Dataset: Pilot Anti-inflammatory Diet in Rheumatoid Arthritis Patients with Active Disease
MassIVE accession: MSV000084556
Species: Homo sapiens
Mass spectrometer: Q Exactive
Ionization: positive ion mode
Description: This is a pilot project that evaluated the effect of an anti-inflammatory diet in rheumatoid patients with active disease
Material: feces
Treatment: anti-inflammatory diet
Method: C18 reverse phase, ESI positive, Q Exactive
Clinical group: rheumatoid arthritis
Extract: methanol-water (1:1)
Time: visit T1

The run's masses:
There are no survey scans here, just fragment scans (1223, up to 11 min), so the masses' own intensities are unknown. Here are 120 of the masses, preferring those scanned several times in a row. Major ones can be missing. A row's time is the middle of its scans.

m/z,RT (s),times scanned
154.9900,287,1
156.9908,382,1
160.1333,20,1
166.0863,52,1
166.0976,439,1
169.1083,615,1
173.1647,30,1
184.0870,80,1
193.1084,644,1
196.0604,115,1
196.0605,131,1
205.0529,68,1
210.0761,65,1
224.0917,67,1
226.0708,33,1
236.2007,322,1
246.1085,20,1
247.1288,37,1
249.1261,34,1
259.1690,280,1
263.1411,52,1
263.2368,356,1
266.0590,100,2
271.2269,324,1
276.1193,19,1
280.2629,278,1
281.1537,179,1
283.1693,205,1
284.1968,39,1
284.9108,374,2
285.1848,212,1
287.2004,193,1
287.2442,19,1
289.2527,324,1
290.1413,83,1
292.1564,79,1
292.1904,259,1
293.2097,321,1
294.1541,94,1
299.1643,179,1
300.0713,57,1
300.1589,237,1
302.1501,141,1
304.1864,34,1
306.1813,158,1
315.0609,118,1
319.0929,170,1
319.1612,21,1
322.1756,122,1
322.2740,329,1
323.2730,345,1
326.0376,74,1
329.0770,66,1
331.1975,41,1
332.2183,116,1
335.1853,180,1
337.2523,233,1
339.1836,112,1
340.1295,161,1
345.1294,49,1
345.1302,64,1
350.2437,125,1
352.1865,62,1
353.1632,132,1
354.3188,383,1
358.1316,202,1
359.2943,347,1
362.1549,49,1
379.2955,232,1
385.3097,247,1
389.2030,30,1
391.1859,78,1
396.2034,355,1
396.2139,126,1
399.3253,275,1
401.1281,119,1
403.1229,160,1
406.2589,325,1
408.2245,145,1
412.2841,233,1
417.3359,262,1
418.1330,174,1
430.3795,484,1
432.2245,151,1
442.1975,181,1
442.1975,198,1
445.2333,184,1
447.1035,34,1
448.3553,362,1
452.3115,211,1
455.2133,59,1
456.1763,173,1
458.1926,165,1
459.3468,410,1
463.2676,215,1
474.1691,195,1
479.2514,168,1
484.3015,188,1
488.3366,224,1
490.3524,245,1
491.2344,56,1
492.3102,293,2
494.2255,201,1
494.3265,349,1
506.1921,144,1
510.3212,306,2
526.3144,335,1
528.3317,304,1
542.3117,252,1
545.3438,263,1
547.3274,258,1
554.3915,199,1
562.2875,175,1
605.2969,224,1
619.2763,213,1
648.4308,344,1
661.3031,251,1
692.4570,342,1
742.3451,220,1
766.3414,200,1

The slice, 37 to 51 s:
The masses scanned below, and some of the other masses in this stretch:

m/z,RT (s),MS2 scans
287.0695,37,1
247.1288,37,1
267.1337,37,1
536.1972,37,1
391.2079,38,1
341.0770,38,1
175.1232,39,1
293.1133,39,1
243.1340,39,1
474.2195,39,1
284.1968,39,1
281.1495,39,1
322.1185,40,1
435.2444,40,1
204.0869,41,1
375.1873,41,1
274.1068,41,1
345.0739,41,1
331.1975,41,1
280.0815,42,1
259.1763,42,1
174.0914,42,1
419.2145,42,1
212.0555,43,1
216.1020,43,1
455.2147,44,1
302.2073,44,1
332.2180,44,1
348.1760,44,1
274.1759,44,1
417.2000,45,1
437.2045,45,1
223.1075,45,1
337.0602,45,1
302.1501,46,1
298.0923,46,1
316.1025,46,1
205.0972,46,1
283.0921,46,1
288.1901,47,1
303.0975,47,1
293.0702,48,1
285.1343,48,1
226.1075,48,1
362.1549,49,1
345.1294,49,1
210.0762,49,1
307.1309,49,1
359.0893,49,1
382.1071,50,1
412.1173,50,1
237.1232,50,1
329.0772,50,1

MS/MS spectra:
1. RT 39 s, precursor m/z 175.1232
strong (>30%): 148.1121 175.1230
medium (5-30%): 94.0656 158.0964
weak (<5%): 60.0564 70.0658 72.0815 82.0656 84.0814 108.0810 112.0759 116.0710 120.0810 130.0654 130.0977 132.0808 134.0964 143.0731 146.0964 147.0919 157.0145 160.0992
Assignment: Likely formula C11H14N2 ([M+H]+, ion C11H15N2+). (p = 0.87).
Annotated peaks: 70.0658 C4H8N+; 72.0815 C4H10N+; 94.0656 C6H8N+ loss of C5H7N; 132.0808 C9H10N+ loss of C2H5N; 148.1121 C10H14N+ loss of HCN; 158.0964 C11H12N+ loss of NH3; 175.1230 C11H15N2+ (precursor)

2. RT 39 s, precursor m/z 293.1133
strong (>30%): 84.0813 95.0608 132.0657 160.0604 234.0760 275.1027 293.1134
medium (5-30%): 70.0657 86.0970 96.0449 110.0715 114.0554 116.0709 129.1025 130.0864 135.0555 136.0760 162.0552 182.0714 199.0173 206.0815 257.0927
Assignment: Likely formula C14H16N2O5 ([M+H]+, ion C14H17N2O5+). (p = 0.82).
Annotated peaks: 70.0657 C4H8N+; 84.0813 C5H10N+; 86.0970 C5H12N+; 95.0608 C5H7N2+; 96.0449 C5H6NO+; 114.0554 C5H8NO2+; 116.0709 C5H10NO2+; 129.1025 C6H13N2O+; 130.0864 C6H12NO2+; 132.0657 C5H10NO3+; 135.0555 C7H7N2O+; 136.0760 C8H10NO+; 160.0604 C6H10NO4+; 162.0552 C9H8NO2+; 206.0815 C11H12NO3+ loss of C3H5NO2; 234.0760 C12H12NO4+ loss of C2H5NO; 257.0927 C14H13N2O3+ loss of 2 H2O; 275.1027 C14H15N2O4+ loss of H2O; 293.1134 C14H17N2O5+ (precursor)

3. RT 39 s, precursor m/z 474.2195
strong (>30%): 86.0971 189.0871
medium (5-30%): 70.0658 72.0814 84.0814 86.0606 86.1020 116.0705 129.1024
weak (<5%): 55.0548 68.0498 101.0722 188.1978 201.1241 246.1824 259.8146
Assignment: Ion formula C19H32N5O9+; adduct and structure open. (p = 0.98).
Annotated peaks: 70.0658 C4H8N+; 72.0814 C4H10N+; 84.0814 C5H10N+; 86.0606 C4H8NO+; 86.0971 C5H12N+; 116.0705 C5H10NO2+; 129.1024 C6H13N2O+; 189.0871 C7H13N2O4+

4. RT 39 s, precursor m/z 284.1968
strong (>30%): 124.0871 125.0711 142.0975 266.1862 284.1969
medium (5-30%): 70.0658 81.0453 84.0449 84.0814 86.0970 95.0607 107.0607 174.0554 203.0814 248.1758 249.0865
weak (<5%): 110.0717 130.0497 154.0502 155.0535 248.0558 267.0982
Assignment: Likely formula C14H25N3O3 ([M+H]+, ion C14H26N3O3+). (p = 0.95).
Ranked candidates for C14H25N3O3 [M+H]+: CCCCCC(O)CC(=O)NC(CO)Cc1cnc[nH]1 (in silico): 7%; CCC(O)CCCCC(=O)NC(CO)Cc1cnc[nH]1 (in silico): 3%; O=C(CCCCCCCO)NC(CO)Cc1cnc[nH]1 (in silico): 3%; something else: 87%
Annotated peaks: 70.0658 C4H8N+; 81.0453 C4H5N2+; 84.0449 C4H6NO+; 84.0814 C5H10N+; 86.0970 C5H12N+; 95.0607 C5H7N2+; 107.0607 C6H7N2+; 110.0717 C5H8N3+; 124.0871 C6H10N3+; 125.0711 C6H9N2O+; 130.0497 C5H8NO3+; 142.0975 C6H12N3O+; 154.0502 C7H8NO3+; 248.1758 C14H22N3O+ loss of 2 H2O; 266.1862 C14H24N3O2+ loss of H2O; 284.1969 C14H26N3O3+ (precursor)

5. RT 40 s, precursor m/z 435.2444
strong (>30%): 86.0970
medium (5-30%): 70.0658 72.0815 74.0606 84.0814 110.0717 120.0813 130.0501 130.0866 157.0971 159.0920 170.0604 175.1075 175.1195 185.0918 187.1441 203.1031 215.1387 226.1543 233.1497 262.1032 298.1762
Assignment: Likely formula C18H34N4O8 ([M+H]+, ion C18H35N4O8+). (p = 0.97). Class: Polypeptides.
Ranked candidates for C18H34N4O8 [M+H]+: CC(C)CC(NC(=O)C(NC(=O)C(N)C(C)O)C(C)O)C(=O)NC(C(=O)O)C(C)O (in silico): 12%; something else: 88%
Annotated peaks: 70.0658 C4H8N+; 72.0815 C4H10N+; 74.0606 C3H8NO+; 84.0814 C5H10N+; 86.0970 C5H12N+; 110.0717 C5H8N3+; 120.0813 C8H10N+; 130.0501 C5H8NO3+; 130.0866 C6H12NO2+; 157.0971 C7H13N2O2+; 159.0920 C10H11N2+; 170.0604 C11H8NO+; 175.1075 C7H15N2O3+; 175.1195 C6H15N4O2+; 185.0918 C8H13N2O3+; 187.1441 C9H19N2O2+; 203.1031 C8H15N2O4+; 215.1387 C10H19N2O3+; 233.1497 C10H21N2O4+; 262.1032 C9H16N3O6+; 298.1762 C14H24N3O4+

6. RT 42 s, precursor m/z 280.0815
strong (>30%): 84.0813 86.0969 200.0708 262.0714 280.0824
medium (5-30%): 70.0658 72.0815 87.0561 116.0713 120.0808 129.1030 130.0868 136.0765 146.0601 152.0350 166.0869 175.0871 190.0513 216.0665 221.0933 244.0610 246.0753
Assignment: Likely formula C13H13NO6 ([M+H]+, ion C13H14NO6+). (p = 0.79).
Annotated peaks: 70.0658 C4H8N+; 84.0813 C5H10N+; 116.0713 C5H10NO2+; 120.0808 C8H10N+; 136.0765 C8H10NO+; 146.0601 C9H8NO+; 152.0350 C7H6NO3+; 166.0869 C9H12NO2+; 200.0708 C12H10NO2+ loss of CH4O4; 216.0665 C12H10NO3+ loss of CH2O2 + H2O; 244.0610 C13H10NO4+ loss of 2 H2O; 262.0714 C13H12NO5+ loss of H2O; 280.0824 C13H14NO6+ (precursor)

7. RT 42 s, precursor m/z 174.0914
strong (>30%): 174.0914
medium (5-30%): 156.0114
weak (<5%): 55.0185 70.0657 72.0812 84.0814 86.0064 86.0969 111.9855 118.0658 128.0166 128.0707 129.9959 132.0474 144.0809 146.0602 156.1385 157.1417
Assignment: Unknown.

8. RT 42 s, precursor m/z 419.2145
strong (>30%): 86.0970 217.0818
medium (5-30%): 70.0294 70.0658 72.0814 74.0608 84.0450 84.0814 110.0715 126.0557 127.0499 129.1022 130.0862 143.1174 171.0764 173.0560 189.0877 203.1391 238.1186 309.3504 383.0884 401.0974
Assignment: Likely formula C17H30N4O8 ([M+H]+, ion C17H31N4O8+). (p = 0.93).
Annotated peaks: 70.0294 C3H4NO+; 70.0658 C4H8N+; 72.0814 C4H10N+; 74.0608 C3H8NO+; 84.0450 C4H6NO+; 84.0814 C5H10N+; 86.0970 C5H12N+; 110.0715 C5H8N3+; 126.0557 C6H8NO2+; 127.0499 C5H7N2O2+; 129.1022 C6H13N2O+; 130.0862 C6H12NO2+; 143.1174 C7H15N2O+; 171.0764 C7H11N2O3+; 173.0560 C6H9N2O4+; 189.0877 C7H13N2O4+; 203.1391 C9H19N2O3+; 217.0818 C8H13N2O5+; 238.1186 C11H16N3O3+

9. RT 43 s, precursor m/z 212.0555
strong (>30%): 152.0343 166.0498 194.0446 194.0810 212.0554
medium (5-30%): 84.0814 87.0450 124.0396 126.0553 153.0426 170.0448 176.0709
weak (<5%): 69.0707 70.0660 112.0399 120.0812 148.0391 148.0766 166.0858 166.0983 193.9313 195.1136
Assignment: Likely formula C9H9NO5 ([M+H]+, ion C9H10NO5+). (p = 0.96). Class: Benzene and substituted derivatives.
Annotated peaks: 87.0450 C4H7O2+; 112.0399 C5H6NO2+; 124.0396 C6H6NO2+ loss of C3H4O3; 126.0553 C6H8NO2+ loss of C3H2O3; 148.0391 C8H6NO2+ loss of CH2O2 + H2O; 152.0343 C7H6NO3+ loss of C2H4O2; 166.0498 C8H8NO3+ loss of CH2O2; 170.0448 C7H8NO4+ loss of C2H2O; 194.0446 C9H8NO4+ loss of H2O; 212.0554 C9H10NO5+ (precursor)

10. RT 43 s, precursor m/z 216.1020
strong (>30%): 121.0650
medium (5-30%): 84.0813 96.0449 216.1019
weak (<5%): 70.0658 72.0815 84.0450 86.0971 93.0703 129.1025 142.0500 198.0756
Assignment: Ion formula C13H14NO2+; adduct and structure open. (p = 1.00).
Annotated peaks: 84.0813 C5H10N+; 96.0449 C5H6NO+; 121.0650 C8H9O+ loss of C5H5NO; 216.1019 C13H14NO2+ (precursor)

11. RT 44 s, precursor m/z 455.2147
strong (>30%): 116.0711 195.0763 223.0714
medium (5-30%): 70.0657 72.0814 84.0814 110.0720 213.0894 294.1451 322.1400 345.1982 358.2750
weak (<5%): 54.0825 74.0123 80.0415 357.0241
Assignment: Candidate ion formulas, none certain: C23H32N2NaO6+, score 0.10. Fragments with one fitting formula: 116.0711 C5H10NO2+, 84.0814 C5H10N+, 72.0814 C4H10N+, 70.0657 C4H8N+.

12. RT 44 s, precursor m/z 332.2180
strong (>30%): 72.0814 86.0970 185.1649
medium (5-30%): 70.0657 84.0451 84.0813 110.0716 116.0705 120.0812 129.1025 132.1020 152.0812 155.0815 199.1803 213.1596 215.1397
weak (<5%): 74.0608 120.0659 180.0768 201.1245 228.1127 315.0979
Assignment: Likely formula C15H29N3O5 ([M+H]+, ion C15H30N3O5+). (p = 0.96).
Ranked candidates for C15H29N3O5 [M+H]+: Leu-Val-Thr, CC(C)CC(N)C(=O)NC(C(=O)NC(C(=O)O)C(C)O)C(C)C: 9%; Ile-Val-Thr, CCC(C)C(N)C(=O)NC(C(=O)NC(C(=O)O)C(C)O)C(C)C: 3%; something else: 88%
Annotated peaks: 70.0657 C4H8N+; 72.0814 C4H10N+; 74.0608 C3H8NO+; 84.0451 C4H6NO+; 84.0813 C5H10N+; 86.0970 C5H12N+; 110.0716 C5H8N3+; 116.0705 C5H10NO2+; 120.0812 C8H10N+; 129.1025 C6H13N2O+; 132.1020 C6H14NO2+; 152.0812 C7H10N3O+; 155.0815 C7H11N2O2+; 180.0768 C8H10N3O2+; 185.1649 C10H21N2O+; 199.1803 C11H23N2O+; 201.1245 C9H17N2O3+; 213.1596 C11H21N2O2+; 215.1397 C10H19N2O3+

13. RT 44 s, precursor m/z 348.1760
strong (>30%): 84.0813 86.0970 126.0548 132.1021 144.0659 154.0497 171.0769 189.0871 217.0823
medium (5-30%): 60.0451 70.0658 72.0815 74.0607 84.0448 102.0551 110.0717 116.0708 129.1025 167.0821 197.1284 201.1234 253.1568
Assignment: Likely formula C14H25N3O7 ([M+H]+, ion C14H26N3O7+). (p = 0.97).
Annotated peaks: 60.0451 C2H6NO+; 70.0658 C4H8N+; 72.0815 C4H10N+; 74.0607 C3H8NO+; 84.0448 C4H6NO+; 84.0813 C5H10N+; 86.0970 C5H12N+; 102.0551 C4H8NO2+; 110.0717 C5H8N3+; 116.0708 C5H10NO2+; 126.0548 C6H8NO2+; 129.1025 C6H13N2O+; 132.1021 C6H14NO2+; 144.0659 C6H10NO3+; 154.0497 C7H8NO3+; 167.0821 C8H11N2O2+; 171.0769 C7H11N2O3+; 189.0871 C7H13N2O4+; 197.1284 C10H17N2O2+; 201.1234 C9H17N2O3+; 217.0823 C8H13N2O5+

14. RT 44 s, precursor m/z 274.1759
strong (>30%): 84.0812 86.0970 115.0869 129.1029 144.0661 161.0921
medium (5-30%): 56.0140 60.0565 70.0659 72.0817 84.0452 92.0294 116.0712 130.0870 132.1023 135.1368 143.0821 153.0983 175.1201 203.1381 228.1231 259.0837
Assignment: Likely formula C12H23N3O4 ([M+H]+, ion C12H24N3O4+). (p = 0.95).
Annotated peaks: 56.0140 C2H2NO+; 70.0659 C4H8N+; 72.0817 C4H10N+; 84.0452 C4H6NO+; 84.0812 C5H10N+; 86.0970 C5H12N+; 115.0869 C5H11N2O+; 116.0712 C5H10NO2+; 129.1029 C6H13N2O+; 130.0870 C6H12NO2+; 132.1023 C6H14NO2+; 143.0821 C6H11N2O2+; 144.0661 C6H10NO3+; 161.0921 C6H13N2O3+; 228.1231 C11H18NO4+ loss of CH6N2

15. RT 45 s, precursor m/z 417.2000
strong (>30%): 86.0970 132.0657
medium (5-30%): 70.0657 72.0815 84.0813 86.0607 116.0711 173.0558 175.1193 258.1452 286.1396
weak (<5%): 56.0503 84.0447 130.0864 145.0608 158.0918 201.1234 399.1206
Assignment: Likely formula C17H28N4O8 ([M+H]+, ion C17H29N4O8+). (p = 0.97). Class: Carboxylic acids and derivatives.
Ranked candidates for C17H28N4O8 [M+H]+: CCC(C)C(NC(=O)C(CC(=O)O)NC(=O)CN)C(=O)N1CC(O)CC1C(=O)O (in silico): 15%; CC(C)CC(NC(=O)C(CC(=O)O)NC(=O)CN)C(=O)N1CC(O)CC1C(=O)O (in silico): 4%; something else: 81%
Annotated peaks: 70.0657 C4H8N+; 72.0815 C4H10N+; 84.0813 C5H10N+; 86.0607 C4H8NO+; 86.0970 C5H12N+; 116.0711 C5H10NO2+; 132.0657 C5H10NO3+; 145.0608 C5H9N2O3+; 173.0558 C6H9N2O4+; 175.1193 C6H15N4O2+; 258.1452 C11H20N3O4+; 286.1396 C12H20N3O5+

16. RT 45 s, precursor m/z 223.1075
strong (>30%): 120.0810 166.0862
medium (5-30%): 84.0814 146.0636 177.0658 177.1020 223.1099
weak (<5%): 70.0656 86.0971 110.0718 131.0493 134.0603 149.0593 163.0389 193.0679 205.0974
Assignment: Formula C11H14N2O3, ion [M+H]+. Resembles Glycyl-L-phenylalanine (NCC(=O)NC(Cc1ccccc1)C(=O)O) but not peak for peak; possibly an isomer. Class: Organic acids and derivatives > Carboxylic acids and derivatives.
Annotated peaks: 120.0810 C8H10N+; 131.0493 C9H7O+ loss of C2H8N2O2; 149.0593 C9H9O2+ loss of C2H6N2O; 166.0862 C9H12NO2+ loss of C2H3NO; 177.1020 C10H13N2O+ loss of CH2O2; 205.0974 C11H13N2O2+ loss of H2O; 223.1099 C11H15N2O3+ (precursor)

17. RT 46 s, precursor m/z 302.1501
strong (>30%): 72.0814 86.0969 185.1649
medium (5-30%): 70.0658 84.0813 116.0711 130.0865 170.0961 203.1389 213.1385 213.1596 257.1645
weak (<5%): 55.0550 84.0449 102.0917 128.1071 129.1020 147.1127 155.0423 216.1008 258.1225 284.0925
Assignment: Fragments with one fitting formula: 170.0961 C12H12N+, 130.0865 C6H12NO2+, 116.0711 C5H10NO2+, 86.0969 C5H12N+, 84.0813 C5H10N+, 72.0814 C4H10N+, 70.0658 C4H8N+.

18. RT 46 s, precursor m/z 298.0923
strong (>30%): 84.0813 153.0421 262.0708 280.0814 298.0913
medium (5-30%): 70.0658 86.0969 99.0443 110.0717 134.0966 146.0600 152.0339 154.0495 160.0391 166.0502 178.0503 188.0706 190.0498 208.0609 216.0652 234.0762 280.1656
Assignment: Ion formula C13H16NO7+; adduct and structure open. (p = 1.00).
Annotated peaks: 70.0658 C4H8N+; 84.0813 C5H10N+; 86.0969 C5H12N+; 99.0443 C5H7O2+; 134.0966 C9H12N+; 146.0600 C9H8NO+; 152.0339 C7H6NO3+; 153.0421 C7H7NO3+•; 154.0495 C7H8NO3+; 160.0391 C9H6NO2+; 166.0502 C8H8NO3+; 178.0503 C9H8NO3+; 188.0706 C11H10NO2+; 190.0498 C10H8NO3+; 208.0609 C10H10NO4+ loss of C3H6O3; 216.0652 C12H10NO3+; 234.0762 C12H12NO4+ loss of CH2O2 + H2O; 262.0708 C13H12NO5+ loss of 2 H2O; 280.0814 C13H14NO6+ loss of H2O; 298.0913 C13H16NO7+ (precursor)

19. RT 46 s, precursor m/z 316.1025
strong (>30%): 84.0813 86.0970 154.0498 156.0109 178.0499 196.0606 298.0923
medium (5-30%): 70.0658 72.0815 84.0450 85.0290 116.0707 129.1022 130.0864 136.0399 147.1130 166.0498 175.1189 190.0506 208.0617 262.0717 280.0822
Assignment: Likely formula C13H17NO8 ([M+H]+, ion C13H18NO8+). (p = 0.98).
Annotated peaks: 70.0658 C4H8N+; 72.0815 C4H10N+; 84.0450 C4H6NO+; 84.0813 C5H10N+; 85.0290 C4H5O2+; 86.0970 C5H12N+; 116.0707 C5H10NO2+; 130.0864 C6H12NO2+; 136.0399 C7H6NO2+; 154.0498 C7H8NO3+; 166.0498 C8H8NO3+; 178.0499 C9H8NO3+; 190.0506 C10H8NO3+; 196.0606 C9H10NO4+; 208.0617 C10H10NO4+; 262.0717 C13H12NO5+ loss of 3 H2O; 280.0822 C13H14NO6+ loss of 2 H2O; 298.0923 C13H16NO7+ loss of H2O

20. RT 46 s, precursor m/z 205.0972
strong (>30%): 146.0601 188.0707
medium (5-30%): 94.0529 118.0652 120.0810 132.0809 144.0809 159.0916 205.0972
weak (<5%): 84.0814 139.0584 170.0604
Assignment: Comes out with scan 16, and together they fit one molecule, C11H14N2O3, as [M+H]+ there and [M+H-H2O]+ here. Going by this scan only: Neutral formula C11H12N2O2 ([M+H]+); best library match Tryptophan, SMILES NC(Cc1c[nH]c2ccccc12)C(=O)O. The spectrum does not separate it from O=C(O)CNCc1c[nH]c2ccccc12. Belongs to Organoheterocyclic compounds / Indoles and derivatives.
Annotated peaks: 118.0652 C8H8N+ loss of C3H5NO2; 132.0809 C9H10N+ loss of C2H3NO2; 144.0809 C10H10N+ loss of CH3NO2; 146.0601 C9H8NO+ loss of C2H5NO; 159.0916 C10H11N2+ loss of CH2O2; 170.0604 C11H8NO+ loss of H2O + NH3; 188.0707 C11H10NO2+ loss of NH3; 205.0972 C11H13N2O2+ (precursor)

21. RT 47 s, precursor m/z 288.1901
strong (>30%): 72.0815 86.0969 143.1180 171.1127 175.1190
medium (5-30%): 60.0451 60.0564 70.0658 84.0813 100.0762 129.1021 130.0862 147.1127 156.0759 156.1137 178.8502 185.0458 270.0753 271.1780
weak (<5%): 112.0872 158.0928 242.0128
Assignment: Likely formula C13H25N3O4 ([M+H]+, ion C13H26N3O4+). (p = 0.92).
Annotated peaks: 60.0451 C2H6NO+; 70.0658 C4H8N+; 72.0815 C4H10N+; 84.0813 C5H10N+; 86.0969 C5H12N+; 100.0762 C5H10NO+; 112.0872 C5H10N3+; 129.1021 C6H13N2O+; 130.0862 C6H12NO2+; 143.1180 C7H15N2O+; 147.1127 C6H15N2O2+; 156.1137 C7H14N3O+; 158.0928 C6H12N3O2+; 171.1127 C8H15N2O2+

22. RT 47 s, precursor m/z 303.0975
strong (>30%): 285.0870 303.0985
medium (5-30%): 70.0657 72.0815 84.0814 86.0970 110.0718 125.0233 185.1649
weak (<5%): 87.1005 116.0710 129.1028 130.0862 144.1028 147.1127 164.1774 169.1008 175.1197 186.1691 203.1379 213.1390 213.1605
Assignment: Mass differences fit H2O to 285.0870. Fragments with one fitting formula: 147.1127 C6H15N2O2+, 125.0233 C6H5O3+, 116.0710 C5H10NO2+, 110.0718 C5H8N3+, 86.0970 C5H12N+, 84.0814 C5H10N+, 70.0657 C4H8N+.

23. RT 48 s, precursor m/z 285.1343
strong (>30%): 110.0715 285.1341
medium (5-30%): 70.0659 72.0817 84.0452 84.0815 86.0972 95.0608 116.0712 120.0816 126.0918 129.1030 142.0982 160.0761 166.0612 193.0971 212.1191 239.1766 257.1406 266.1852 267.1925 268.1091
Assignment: Tentatively CYCLO(-HIS-PHE), O=C1NC(Cc2cnc[nH]2)C(=O)NC1Cc1ccccc1 or a related isomer (C15H16N4O2, [M+H]+). (p = 0.61). Class: Carboxylic acids and derivatives.
Annotated peaks: 70.0659 C4H8N+; 72.0817 C4H10N+; 84.0452 C4H6NO+; 84.0815 C5H10N+; 86.0972 C5H12N+; 95.0608 C5H7N2+; 110.0715 C5H8N3+; 116.0712 C5H10NO2+; 120.0816 C8H10N+; 126.0918 C7H12NO+; 142.0982 C6H12N3O+; 160.0761 C10H10NO+; 166.0612 C7H8N3O2+; 193.0971 C10H13N2O2+ loss of C5H4N2; 212.1191 C13H14N3+ loss of C2H3NO2; 257.1406 C14H17N4O+ loss of CO; 268.1091 C15H14N3O2+ loss of NH3; 285.1341 C15H17N4O2+ (precursor)

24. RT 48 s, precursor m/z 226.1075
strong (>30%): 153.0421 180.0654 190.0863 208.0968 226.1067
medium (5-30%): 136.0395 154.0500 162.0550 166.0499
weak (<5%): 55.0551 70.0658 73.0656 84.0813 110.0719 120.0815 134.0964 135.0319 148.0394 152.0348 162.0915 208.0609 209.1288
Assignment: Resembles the [M+H]+ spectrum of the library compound (O=C(O)c1ccc(O)c(NCC(O)CO)c1, m/z 228.0866); the precursor differs by +CH2 -O. Likely C11H15NO4, observed as [M+H]+. Treat the relationship as a lead only.
Annotated peaks: 136.0395 C7H6NO2+ loss of C4H10O2; 148.0394 C8H6NO2+; 152.0348 C7H6NO3+ loss of C4H10O; 153.0421 C7H7NO3+•; 154.0500 C7H8NO3+ loss of C4H8O; 162.0550 C9H8NO2+; 162.0915 C10H12NO+ loss of CH2O2 + H2O; 166.0499 C8H8NO3+ loss of C3H8O; 180.0654 C9H10NO3+ loss of C2H6O; 190.0863 C11H12NO2+ loss of 2 H2O; 208.0968 C11H14NO3+ loss of H2O; 226.1067 C11H16NO4+ (precursor)

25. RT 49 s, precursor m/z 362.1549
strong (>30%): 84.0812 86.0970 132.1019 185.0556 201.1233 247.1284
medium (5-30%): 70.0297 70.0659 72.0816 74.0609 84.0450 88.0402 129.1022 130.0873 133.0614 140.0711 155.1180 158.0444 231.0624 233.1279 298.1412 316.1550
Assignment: Likely formula C14H23N3O8 ([M+H]+, ion C14H24N3O8+). (p = 0.95).
Ranked candidates for C14H23N3O8 [M+H]+: Asp-Asp-Ile, CCC(C)C(NC(=O)C(CC(=O)O)NC(=O)C(N)CC(=O)O)C(=O)O: 12%; Asp-Asp-Leu, CC(C)CC(NC(=O)C(CC(=O)O)NC(=O)C(N)CC(=O)O)C(=O)O: 11%; something else: 77%
Annotated peaks: 70.0297 C3H4NO+; 70.0659 C4H8N+; 72.0816 C4H10N+; 74.0609 C3H8NO+; 84.0450 C4H6NO+; 84.0812 C5H10N+; 86.0970 C5H12N+; 88.0402 C3H6NO2+; 129.1022 C6H13N2O+; 130.0873 C6H12NO2+; 132.1019 C6H14NO2+; 133.0614 C4H9N2O3+; 140.0711 C7H10NO2+; 155.1180 C8H15N2O+; 158.0444 C6H8NO4+; 185.0556 C7H9N2O4+; 201.1233 C9H17N2O3+; 231.0624 C8H11N2O6+; 233.1279 C13H17N2O2+; 247.1284 C10H19N2O5+; 298.1412 C13H20N3O5+ loss of CH2O2 + H2O

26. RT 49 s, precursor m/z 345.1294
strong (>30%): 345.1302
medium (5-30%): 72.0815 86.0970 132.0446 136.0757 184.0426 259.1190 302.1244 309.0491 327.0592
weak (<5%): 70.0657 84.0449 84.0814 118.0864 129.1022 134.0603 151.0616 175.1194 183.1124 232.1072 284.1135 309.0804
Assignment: Ion formula C14H21N2O8+; adduct and structure open. Another ion of the same compound would help confirm this. (p = 0.90).
Annotated peaks: 70.0657 C4H8N+; 72.0815 C4H10N+; 84.0449 C4H6NO+; 84.0814 C5H10N+; 86.0970 C5H12N+; 118.0864 C5H12NO2+; 129.1022 C6H13N2O+; 132.0446 C8H6NO+; 134.0603 C8H8NO+; 136.0757 C8H10NO+; 183.1124 C9H15N2O2+; 284.1135 C13H18NO6+ loss of CH3NO2; 302.1244 C13H20NO7+ loss of HNCO; 345.1302 C14H21N2O8+ (precursor)

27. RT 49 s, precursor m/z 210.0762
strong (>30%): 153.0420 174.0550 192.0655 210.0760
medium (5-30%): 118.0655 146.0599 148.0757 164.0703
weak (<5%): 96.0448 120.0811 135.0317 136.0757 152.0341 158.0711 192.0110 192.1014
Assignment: Likely formula C10H11NO4 ([M+H]+, ion C10H12NO4+). (p = 0.94).
Ranked candidates for C10H11NO4 [M+H]+: CC(=O)CNc1cc(C(=O)O)ccc1O: 24%; something else: 76%
Annotated peaks: 96.0448 C5H6NO+; 118.0655 C8H8N+ loss of C2H4O4; 146.0599 C9H8NO+ loss of CH2O2 + H2O; 148.0757 C9H10NO+ loss of CH2O3; 153.0420 C7H7NO3+•; 164.0703 C9H10NO2+ loss of CH2O2; 174.0550 C10H8NO2+ loss of 2 H2O; 192.0655 C10H10NO3+ loss of H2O; 210.0760 C10H12NO4+ (precursor)

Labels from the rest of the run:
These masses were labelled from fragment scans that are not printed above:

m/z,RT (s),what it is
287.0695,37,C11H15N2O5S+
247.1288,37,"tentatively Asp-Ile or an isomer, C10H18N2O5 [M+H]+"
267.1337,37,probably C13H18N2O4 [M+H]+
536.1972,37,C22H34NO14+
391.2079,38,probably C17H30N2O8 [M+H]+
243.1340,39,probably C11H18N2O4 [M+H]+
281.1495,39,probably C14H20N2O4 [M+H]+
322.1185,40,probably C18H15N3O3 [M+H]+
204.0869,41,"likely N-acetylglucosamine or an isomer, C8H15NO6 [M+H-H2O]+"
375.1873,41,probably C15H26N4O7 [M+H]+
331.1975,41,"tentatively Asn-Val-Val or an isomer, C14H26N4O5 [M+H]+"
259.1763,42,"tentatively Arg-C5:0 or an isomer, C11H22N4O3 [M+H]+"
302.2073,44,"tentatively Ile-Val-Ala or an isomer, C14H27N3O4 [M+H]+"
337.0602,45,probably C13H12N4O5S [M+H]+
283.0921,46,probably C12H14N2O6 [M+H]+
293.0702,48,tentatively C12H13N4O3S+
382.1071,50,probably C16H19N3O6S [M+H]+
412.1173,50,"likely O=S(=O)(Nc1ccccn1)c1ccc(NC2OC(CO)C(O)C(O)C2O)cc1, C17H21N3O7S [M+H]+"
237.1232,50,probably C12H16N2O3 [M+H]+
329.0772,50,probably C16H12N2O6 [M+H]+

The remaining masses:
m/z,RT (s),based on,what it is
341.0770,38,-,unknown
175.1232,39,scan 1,probably C11H14N2 [M+H]+
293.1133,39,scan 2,probably C14H16N2O5 [M+H]+
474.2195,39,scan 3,C19H32N5O9+
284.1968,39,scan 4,probably C14H25N3O3 [M+H]+
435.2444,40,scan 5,probably C18H34N4O8 [M+H]+
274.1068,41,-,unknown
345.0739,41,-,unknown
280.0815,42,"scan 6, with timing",probably [M+H-2H2O]+ of the molecule that gives 316.1025 (C13H17NO8)
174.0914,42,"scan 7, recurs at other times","unknown (perhaps background, or a peak's tail)"
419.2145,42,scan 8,probably C17H30N4O8 [M+H]+
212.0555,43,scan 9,probably C9H9NO5 [M+H]+
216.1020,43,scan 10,C13H14NO2+
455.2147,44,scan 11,unknown
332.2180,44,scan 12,probably C15H29N3O5 [M+H]+
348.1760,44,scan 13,probably C14H25N3O7 [M+H]+
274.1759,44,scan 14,probably C12H23N3O4 [M+H]+
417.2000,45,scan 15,probably C17H28N4O8 [M+H]+
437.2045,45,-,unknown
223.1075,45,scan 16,"tentatively Glycyl-L-phenylalanine or an isomer, C11H14N2O3 [M+H]+"
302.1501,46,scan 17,unknown
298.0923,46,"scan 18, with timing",probably [M+H-H2O]+ of the molecule that gives 316.1025 (C13H17NO8)
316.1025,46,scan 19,probably C13H17NO8 [M+H]+
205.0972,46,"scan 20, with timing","putatively Tryptophan or an isomer, C11H12N2O2 [M+H]+, though it may just be [M+H-H2O]+ of the molecule that gives 223.1075 (tentatively Glycyl-L-phenylalanine or an isomer)"
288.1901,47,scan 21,probably C13H25N3O4 [M+H]+
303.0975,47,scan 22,unknown
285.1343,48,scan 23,"tentatively CYCLO(-HIS-PHE) or an isomer, C15H16N4O2 [M+H]+"
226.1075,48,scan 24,probably C11H15NO4 [M+H]+
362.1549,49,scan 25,probably C14H23N3O8 [M+H]+
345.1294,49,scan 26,probably C14H21N2O8+
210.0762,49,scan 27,probably C10H11NO4 [M+H]+
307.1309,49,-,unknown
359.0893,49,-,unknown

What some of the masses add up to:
- At 46 s, 3 masses probably come from one molecule, C13H17NO8: 316.1025 [M+H]+, 298.0923 [M+H-H2O]+ and 280.0815 [M+H-2H2O]+.